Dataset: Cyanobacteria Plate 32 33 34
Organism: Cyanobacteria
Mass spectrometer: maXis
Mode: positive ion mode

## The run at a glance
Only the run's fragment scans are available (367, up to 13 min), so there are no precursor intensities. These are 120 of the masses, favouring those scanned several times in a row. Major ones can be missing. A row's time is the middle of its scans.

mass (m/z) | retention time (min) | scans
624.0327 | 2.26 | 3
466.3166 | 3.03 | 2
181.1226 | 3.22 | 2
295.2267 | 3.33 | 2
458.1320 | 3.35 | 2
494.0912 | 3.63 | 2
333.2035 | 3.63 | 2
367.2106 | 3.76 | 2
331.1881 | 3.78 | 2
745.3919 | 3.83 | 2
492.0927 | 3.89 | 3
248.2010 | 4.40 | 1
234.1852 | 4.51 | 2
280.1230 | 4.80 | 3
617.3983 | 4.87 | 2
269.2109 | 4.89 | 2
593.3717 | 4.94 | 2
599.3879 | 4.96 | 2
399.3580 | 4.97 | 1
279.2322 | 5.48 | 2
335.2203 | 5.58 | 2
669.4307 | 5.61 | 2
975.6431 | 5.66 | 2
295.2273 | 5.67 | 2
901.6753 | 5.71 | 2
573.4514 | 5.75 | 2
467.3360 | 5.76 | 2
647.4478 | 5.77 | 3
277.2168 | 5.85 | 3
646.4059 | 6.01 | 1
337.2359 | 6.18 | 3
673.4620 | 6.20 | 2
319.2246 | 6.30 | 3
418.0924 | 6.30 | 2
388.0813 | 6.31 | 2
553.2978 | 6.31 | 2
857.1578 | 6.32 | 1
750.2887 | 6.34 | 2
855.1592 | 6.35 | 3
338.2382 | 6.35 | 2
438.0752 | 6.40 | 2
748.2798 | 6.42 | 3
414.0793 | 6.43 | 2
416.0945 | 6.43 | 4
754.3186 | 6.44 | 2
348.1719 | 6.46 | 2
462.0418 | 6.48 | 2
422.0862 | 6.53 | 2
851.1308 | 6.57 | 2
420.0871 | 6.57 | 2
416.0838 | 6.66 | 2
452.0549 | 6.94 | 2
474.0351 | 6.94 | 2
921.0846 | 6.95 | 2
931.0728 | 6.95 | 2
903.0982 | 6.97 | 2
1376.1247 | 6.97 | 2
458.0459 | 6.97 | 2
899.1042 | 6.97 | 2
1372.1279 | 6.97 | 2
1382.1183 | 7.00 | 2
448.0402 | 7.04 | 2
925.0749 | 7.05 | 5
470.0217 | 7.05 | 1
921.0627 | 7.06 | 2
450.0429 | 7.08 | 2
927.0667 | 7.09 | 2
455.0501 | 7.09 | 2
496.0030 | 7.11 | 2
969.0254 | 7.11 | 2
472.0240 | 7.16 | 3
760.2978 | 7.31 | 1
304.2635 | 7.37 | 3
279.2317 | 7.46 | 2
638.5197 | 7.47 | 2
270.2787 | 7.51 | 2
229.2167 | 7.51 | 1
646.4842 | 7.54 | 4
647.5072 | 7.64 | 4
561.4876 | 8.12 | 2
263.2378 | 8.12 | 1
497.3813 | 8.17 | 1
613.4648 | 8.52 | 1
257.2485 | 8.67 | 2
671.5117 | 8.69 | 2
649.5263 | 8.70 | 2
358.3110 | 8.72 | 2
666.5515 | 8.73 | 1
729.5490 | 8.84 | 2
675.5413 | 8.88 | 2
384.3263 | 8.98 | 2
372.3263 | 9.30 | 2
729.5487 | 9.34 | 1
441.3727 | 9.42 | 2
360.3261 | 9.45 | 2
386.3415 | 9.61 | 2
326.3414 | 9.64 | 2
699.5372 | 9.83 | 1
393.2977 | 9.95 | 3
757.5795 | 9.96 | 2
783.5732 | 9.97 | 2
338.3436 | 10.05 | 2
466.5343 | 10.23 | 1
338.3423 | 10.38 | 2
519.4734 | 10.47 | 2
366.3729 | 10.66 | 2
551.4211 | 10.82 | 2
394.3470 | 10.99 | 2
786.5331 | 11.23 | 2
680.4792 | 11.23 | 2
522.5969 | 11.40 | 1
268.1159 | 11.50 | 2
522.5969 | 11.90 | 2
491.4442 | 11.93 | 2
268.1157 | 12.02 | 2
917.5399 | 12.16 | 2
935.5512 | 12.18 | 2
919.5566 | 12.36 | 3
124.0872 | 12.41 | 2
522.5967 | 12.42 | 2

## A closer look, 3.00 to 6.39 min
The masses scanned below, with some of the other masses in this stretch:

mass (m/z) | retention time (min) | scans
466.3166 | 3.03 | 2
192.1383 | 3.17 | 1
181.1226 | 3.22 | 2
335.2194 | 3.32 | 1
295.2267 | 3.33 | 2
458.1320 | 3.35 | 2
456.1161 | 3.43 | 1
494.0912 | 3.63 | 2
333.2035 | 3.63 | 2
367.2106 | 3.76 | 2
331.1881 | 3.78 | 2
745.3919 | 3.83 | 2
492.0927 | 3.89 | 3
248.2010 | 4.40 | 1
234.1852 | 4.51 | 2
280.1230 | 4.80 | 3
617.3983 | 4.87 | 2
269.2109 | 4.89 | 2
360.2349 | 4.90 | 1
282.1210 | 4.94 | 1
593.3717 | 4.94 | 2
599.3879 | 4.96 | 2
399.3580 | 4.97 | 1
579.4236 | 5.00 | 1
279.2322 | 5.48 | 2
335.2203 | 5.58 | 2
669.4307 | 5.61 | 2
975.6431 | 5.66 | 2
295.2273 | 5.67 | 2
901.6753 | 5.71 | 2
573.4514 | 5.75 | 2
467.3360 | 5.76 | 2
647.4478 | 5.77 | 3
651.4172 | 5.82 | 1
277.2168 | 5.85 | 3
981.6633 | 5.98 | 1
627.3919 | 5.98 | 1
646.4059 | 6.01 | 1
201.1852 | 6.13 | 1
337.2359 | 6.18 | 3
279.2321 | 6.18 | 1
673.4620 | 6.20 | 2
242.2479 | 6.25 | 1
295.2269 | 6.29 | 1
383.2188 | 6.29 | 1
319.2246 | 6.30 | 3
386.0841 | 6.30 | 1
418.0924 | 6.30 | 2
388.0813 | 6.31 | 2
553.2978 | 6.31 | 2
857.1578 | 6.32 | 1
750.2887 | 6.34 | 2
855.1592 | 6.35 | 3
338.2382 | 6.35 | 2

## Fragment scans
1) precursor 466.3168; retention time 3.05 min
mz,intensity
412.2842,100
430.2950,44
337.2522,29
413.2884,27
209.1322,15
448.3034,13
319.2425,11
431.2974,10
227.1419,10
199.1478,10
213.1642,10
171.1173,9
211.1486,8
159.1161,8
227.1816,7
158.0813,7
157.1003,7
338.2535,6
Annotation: Level 2: glycocholic acid | C26H43NO6 | [M+H]+ | CC(CCC(=O)NCC(=O)O)C1CCC2C3C(O)CC4CC(O)CCC4(C)C3CC(O)C12C.
Annotated peaks: 448.3034 = C26H42NO5+ (loss of H2O); 430.2950 = C26H40NO4+ (loss of 2 H2O); 412.2842 = C26H38NO3+ (loss of 3 H2O); 337.2522 = C24H33O+; 319.2425 = C24H31+; 227.1419 = C16H19O+; 213.1642 = C16H21+; 211.1486 = C16H19+; 209.1322 = C16H17+; 199.1478 = C15H19+; 171.1173 = C13H15+; 159.1161 = C12H15+; 158.0813 = C7H12NO3+ from *C(C)CCC(=O)NCC(=O)O; 157.1003 = C12H13+

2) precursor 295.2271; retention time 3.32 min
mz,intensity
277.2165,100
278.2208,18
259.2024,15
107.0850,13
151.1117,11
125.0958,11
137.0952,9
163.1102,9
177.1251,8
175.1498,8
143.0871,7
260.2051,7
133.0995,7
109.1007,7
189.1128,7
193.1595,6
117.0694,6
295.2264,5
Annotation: Ion C18H31O3+, likely [M+H]+ of C18H30O3; structure open.
Annotated peaks: 295.2264 = precursor; 277.2165 = C18H29O2+ (loss of H2O); 193.1595 = C13H21O+; 151.1117 = C10H15O+; 137.0952 = C9H13O+; 125.0958 = C8H13O+; 117.0694 = C9H9+; 109.1007 = C8H13+; 107.0850 = C8H11+

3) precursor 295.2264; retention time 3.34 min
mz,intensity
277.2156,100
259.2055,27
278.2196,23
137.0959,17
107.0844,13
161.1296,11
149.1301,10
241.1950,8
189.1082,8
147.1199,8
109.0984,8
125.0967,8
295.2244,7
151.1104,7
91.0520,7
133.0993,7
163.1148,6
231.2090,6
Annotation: The ion is C18H31O3+.
Annotated peaks: 295.2244 = precursor; 277.2156 = C18H29O2+ (loss of H2O); 259.2055 = C18H27O+ (loss of 2 H2O); 241.1950 = C18H25+ (loss of 3 H2O); 137.0959 = C9H13O+; 125.0967 = C8H13O+

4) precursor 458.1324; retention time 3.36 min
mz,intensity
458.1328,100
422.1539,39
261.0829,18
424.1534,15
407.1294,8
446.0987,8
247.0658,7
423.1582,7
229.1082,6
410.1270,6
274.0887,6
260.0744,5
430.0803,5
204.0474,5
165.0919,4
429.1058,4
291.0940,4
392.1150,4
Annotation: Precursor loses HCl to 422.1539, CH4S to 410.1270. Low-mass fragments fit 165.0919 C10H13O2+.

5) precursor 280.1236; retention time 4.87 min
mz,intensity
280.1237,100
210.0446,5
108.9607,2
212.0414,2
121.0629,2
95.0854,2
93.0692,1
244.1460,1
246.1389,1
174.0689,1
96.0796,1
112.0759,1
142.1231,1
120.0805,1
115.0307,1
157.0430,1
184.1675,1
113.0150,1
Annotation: Precursor loses HCl to 244.1460. Low-mass fragments fit 142.1231 C8H16NO+.

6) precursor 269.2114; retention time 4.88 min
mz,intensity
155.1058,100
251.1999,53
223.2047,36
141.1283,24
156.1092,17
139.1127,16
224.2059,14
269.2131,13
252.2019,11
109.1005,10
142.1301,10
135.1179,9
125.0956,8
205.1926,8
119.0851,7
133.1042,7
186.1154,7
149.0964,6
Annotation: The ion is C16H29O3+.
Annotated peaks: 269.2131 = precursor; 251.1999 = C16H27O2+ (loss of H2O); 223.2047 = C15H27O+ (loss of CH2O2); 155.1058 = C9H15O2+; 141.1283 = C9H17O+; 139.1127 = C9H15O+; 135.1179 = C10H15+; 125.0956 = C8H13O+; 119.0851 = C9H11+; 109.1005 = C8H13+

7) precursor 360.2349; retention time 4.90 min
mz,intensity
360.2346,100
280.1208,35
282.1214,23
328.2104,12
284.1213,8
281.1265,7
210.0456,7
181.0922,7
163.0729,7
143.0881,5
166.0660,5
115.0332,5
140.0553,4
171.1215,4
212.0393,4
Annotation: Tentative composition C22H34NOS+. A better scan would help confirm this.

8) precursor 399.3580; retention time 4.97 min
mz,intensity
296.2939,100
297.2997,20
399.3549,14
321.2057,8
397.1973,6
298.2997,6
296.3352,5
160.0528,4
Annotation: Likely pendecamaine, CCCCCCCCCCCCCCCC(=O)NCCC[N+](C)(C)CC(=O)[O-] or a close isomer (C23H46N2O3, [M+H]+).
Annotated peaks: 399.3549 = precursor; 296.2939 = C19H38NO+

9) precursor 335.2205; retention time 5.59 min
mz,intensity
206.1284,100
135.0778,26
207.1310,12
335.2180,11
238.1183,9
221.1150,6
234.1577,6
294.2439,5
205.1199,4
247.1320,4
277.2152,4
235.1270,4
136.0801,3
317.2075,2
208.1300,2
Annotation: Ion C18H32NaO4+, likely [M+Na]+ of C18H32O4; structure open.
Annotated peaks: 335.2180 = precursor; 247.1320 = C13H20NaO3+ (loss of C5H12O); 221.1150 = C11H18NaO3+; 205.1199 = C11H18NaO2+; 135.0778 = C7H12NaO+

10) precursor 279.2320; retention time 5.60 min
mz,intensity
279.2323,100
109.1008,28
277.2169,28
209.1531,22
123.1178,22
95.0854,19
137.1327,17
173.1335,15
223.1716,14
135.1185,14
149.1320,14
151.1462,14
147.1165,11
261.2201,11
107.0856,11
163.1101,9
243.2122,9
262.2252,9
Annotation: The ion is C18H31O2+. May be an in-source fragment.

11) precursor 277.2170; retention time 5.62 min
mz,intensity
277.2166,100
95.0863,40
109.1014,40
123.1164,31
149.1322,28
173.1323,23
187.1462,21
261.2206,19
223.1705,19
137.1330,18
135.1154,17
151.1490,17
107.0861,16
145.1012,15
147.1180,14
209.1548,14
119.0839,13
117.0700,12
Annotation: The ion is C18H29O2+.
Annotated peaks: 277.2166 = precursor; 223.1705 = C14H23O2+ (loss of C4H6); 209.1548 = C13H21O2+ (loss of C5H8); 173.1323 = C13H17+; 151.1490 = C11H19+; 149.1322 = C11H17+; 145.1012 = C11H13+; 137.1330 = C10H17+; 123.1164 = C9H15+; 117.0700 = C9H9+; 109.1014 = C8H13+; 107.0861 = C8H11+; 95.0863 = C7H11+

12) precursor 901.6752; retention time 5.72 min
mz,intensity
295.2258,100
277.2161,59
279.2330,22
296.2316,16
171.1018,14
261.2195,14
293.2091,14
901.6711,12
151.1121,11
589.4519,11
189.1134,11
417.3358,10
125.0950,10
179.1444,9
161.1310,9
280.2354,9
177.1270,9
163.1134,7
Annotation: Low-mass fragments fit 151.1121 C10H15O+.

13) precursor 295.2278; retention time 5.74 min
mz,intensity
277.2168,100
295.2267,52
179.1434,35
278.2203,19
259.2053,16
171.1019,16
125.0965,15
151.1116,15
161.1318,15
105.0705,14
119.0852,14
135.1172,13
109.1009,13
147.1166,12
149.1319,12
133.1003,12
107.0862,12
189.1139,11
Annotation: The ion is C18H31O3+.
Annotated peaks: 295.2267 = precursor; 277.2168 = C18H29O2+ (loss of H2O); 259.2053 = C18H27O+ (loss of 2 H2O); 179.1434 = C12H19O+; 171.1019 = C9H15O3+; 161.1318 = C12H17+; 151.1116 = C10H15O+; 149.1319 = C11H17+; 147.1166 = C11H15+; 135.1172 = C10H15+; 133.1003 = C10H13+; 125.0965 = C8H13O+; 119.0852 = C9H11+; 109.1009 = C8H13+; 107.0862 = C8H11+; 105.0705 = C8H9+

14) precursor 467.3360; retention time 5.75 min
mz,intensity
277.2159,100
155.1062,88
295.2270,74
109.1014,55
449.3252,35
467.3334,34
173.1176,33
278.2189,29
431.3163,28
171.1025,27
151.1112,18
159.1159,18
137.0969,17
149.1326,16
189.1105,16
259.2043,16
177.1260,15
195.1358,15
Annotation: Tentative composition C27H47O6+.
Annotated peaks: 467.3334 = precursor; 449.3252 = C27H45O5+ (loss of H2O); 431.3163 = C27H43O4+ (loss of 2 H2O); 295.2270 = C18H31O3+; 277.2159 = C18H29O2+; 259.2043 = C18H27O+; 173.1176 = C9H17O3+; 171.1025 = C9H15O3+; 159.1159 = C12H15+; 155.1062 = C9H15O2+; 151.1112 = C10H15O+; 149.1326 = C11H17+; 137.0969 = C9H13O+; 109.1014 = C8H13+

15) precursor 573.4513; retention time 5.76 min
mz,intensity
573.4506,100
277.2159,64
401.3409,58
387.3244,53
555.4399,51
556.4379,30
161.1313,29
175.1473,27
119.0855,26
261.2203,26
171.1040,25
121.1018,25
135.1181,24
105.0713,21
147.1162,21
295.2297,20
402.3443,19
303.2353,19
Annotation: Tentative composition C36H61O5+.
Annotated peaks: 573.4506 = precursor; 555.4399 = C36H59O4+ (loss of H2O); 401.3409 = C27H45O2+; 387.3244 = C26H43O2+; 277.2159 = C18H29O2+; 261.2203 = C18H29O+; 175.1473 = C13H19+; 147.1162 = C11H15+; 121.1018 = C9H13+; 119.0855 = C9H11+

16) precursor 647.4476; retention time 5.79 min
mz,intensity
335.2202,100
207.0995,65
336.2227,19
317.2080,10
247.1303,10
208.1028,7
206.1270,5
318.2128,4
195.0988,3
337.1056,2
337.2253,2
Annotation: Tentative composition C36H64NaO8+.
Annotated peaks: 317.2080 = C18H30NaO3+; 247.1303 = C13H20NaO3+; 207.0995 = C10H16NaO3+

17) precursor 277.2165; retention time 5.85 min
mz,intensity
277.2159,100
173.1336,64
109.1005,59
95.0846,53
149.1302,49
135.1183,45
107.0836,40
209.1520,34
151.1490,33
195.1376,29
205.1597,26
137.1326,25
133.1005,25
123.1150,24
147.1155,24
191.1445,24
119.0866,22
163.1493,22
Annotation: The ion is C18H29O2+.

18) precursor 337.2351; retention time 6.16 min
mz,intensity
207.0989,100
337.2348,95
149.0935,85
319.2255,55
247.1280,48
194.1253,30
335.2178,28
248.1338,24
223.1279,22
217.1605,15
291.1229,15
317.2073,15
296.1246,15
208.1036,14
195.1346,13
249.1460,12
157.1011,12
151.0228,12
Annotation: A weak lead: FA 18:1;O2, C18H34O4, [M+Na]+. A better scan would help confirm this.
Annotated peaks: 337.2348 = precursor; 319.2255 = C18H32NaO3+ (loss of H2O); 249.1460 = C13H22NaO3+ (loss of C5H12O); 207.0989 = C10H16NaO3+; 195.1346 = C10H20NaO2+; 157.1011 = C12H13+; 149.0935 = C8H14NaO+

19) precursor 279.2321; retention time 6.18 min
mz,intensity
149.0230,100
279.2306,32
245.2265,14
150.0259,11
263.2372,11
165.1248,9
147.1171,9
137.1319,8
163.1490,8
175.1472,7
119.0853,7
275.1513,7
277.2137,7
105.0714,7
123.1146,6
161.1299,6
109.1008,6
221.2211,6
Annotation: The ion is C18H31O2+. Some main peaks are unassigned, so the spectrum may be mixed.

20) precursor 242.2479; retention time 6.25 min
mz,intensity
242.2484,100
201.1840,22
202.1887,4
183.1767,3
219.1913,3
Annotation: Tentative composition C15H32NO+. A better scan would help confirm this.

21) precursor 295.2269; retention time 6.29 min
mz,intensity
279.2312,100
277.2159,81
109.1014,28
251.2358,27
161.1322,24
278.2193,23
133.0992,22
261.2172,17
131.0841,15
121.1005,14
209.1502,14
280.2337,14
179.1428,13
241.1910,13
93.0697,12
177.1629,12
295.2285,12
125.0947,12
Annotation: The ion is C18H31O3+.

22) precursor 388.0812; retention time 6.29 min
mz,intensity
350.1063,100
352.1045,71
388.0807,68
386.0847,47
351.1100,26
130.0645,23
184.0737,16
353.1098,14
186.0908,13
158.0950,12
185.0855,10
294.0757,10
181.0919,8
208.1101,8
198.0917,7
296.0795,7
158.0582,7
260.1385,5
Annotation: Precursor loses HCl to 352.1045. Low-mass fragments fit 130.0645 C9H8N+. Commonly read as 130.0645 (indole methylene), though other structures fit.

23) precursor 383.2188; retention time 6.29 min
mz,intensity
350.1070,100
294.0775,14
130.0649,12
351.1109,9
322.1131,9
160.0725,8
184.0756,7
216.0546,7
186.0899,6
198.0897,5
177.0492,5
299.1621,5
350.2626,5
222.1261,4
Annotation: Tentative composition C22H32NaO4+. A better scan would help confirm this. Some main peaks are unassigned, so the spectrum may be mixed.

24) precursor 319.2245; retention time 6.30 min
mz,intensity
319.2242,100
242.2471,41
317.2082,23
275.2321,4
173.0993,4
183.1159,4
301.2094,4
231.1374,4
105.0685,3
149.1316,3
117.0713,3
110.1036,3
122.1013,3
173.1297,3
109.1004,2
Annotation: The ion is C18H32NaO3+. A better scan would help confirm this.

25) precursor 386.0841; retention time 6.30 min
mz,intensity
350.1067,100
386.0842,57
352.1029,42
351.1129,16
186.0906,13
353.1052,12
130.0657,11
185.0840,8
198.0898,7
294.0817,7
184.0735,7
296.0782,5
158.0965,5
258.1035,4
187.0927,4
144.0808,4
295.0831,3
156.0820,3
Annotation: Tentative composition C18H17ClN5OS+.
Annotated peaks: 386.0842 = precursor; 350.1067 = C18H16N5OS+ (loss of HCl); 186.0906 = C12H12NO+; 158.0965 = C11H12N+; 130.0657 = C9H8N+

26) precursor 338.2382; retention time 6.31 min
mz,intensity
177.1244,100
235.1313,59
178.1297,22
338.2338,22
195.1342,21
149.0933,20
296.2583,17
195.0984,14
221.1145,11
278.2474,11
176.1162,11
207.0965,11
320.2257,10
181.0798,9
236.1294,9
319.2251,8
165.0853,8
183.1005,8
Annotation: Unknown.

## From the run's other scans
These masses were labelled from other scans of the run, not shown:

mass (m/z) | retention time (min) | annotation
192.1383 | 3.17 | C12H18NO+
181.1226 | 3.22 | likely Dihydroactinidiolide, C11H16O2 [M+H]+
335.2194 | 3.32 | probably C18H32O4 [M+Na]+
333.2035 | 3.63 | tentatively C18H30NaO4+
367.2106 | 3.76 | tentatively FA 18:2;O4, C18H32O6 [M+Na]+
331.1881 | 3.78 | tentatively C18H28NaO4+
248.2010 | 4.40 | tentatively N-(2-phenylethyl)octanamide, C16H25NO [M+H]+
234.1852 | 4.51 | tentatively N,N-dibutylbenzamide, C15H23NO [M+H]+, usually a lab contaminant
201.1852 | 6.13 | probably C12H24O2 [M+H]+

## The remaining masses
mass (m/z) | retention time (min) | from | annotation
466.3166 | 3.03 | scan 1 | putatively glycocholic acid, C26H43NO6 [M+H]+
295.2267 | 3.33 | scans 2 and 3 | probably C18H30O3 [M+H]+
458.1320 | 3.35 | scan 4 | unknown
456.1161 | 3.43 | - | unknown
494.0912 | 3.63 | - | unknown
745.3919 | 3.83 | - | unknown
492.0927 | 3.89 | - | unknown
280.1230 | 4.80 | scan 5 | unknown
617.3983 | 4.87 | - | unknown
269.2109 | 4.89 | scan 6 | C16H29O3+
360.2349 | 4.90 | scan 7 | tentatively C22H34NOS+
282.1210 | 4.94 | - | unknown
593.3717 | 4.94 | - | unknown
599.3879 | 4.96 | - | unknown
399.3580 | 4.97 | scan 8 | likely pendecamaine or an isomer, C23H46N2O3 [M+H]+, usually a lab contaminant
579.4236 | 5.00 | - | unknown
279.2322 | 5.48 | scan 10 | probably C18H31O2+
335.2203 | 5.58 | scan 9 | probably C18H32O4 [M+Na]+
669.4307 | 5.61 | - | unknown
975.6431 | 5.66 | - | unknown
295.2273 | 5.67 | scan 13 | C18H31O3+
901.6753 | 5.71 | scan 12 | unknown
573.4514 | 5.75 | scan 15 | tentatively C36H61O5+
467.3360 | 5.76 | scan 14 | tentatively C27H47O6+
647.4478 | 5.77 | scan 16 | tentatively C36H64NaO8+
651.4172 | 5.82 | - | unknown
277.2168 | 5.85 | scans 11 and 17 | C18H29O2+
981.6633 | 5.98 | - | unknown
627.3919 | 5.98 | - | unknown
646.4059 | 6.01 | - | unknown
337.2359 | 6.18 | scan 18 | tentatively FA 18:1;O2, C18H34O4 [M+Na]+
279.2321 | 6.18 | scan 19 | probably C18H31O2+ (the spectrum may be mixed)
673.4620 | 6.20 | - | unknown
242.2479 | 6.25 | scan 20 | tentatively C15H32NO+
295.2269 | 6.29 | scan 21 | probably C18H31O3+
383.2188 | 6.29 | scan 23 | tentatively C22H32NaO4+ (the spectrum may be mixed)
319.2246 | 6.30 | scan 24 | probably C18H32NaO3+
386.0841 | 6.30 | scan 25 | tentatively C18H17ClN5OS+
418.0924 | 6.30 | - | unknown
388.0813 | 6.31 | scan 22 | unknown
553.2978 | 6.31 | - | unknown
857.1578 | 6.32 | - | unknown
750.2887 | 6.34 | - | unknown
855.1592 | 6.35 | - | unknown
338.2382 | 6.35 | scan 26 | unknown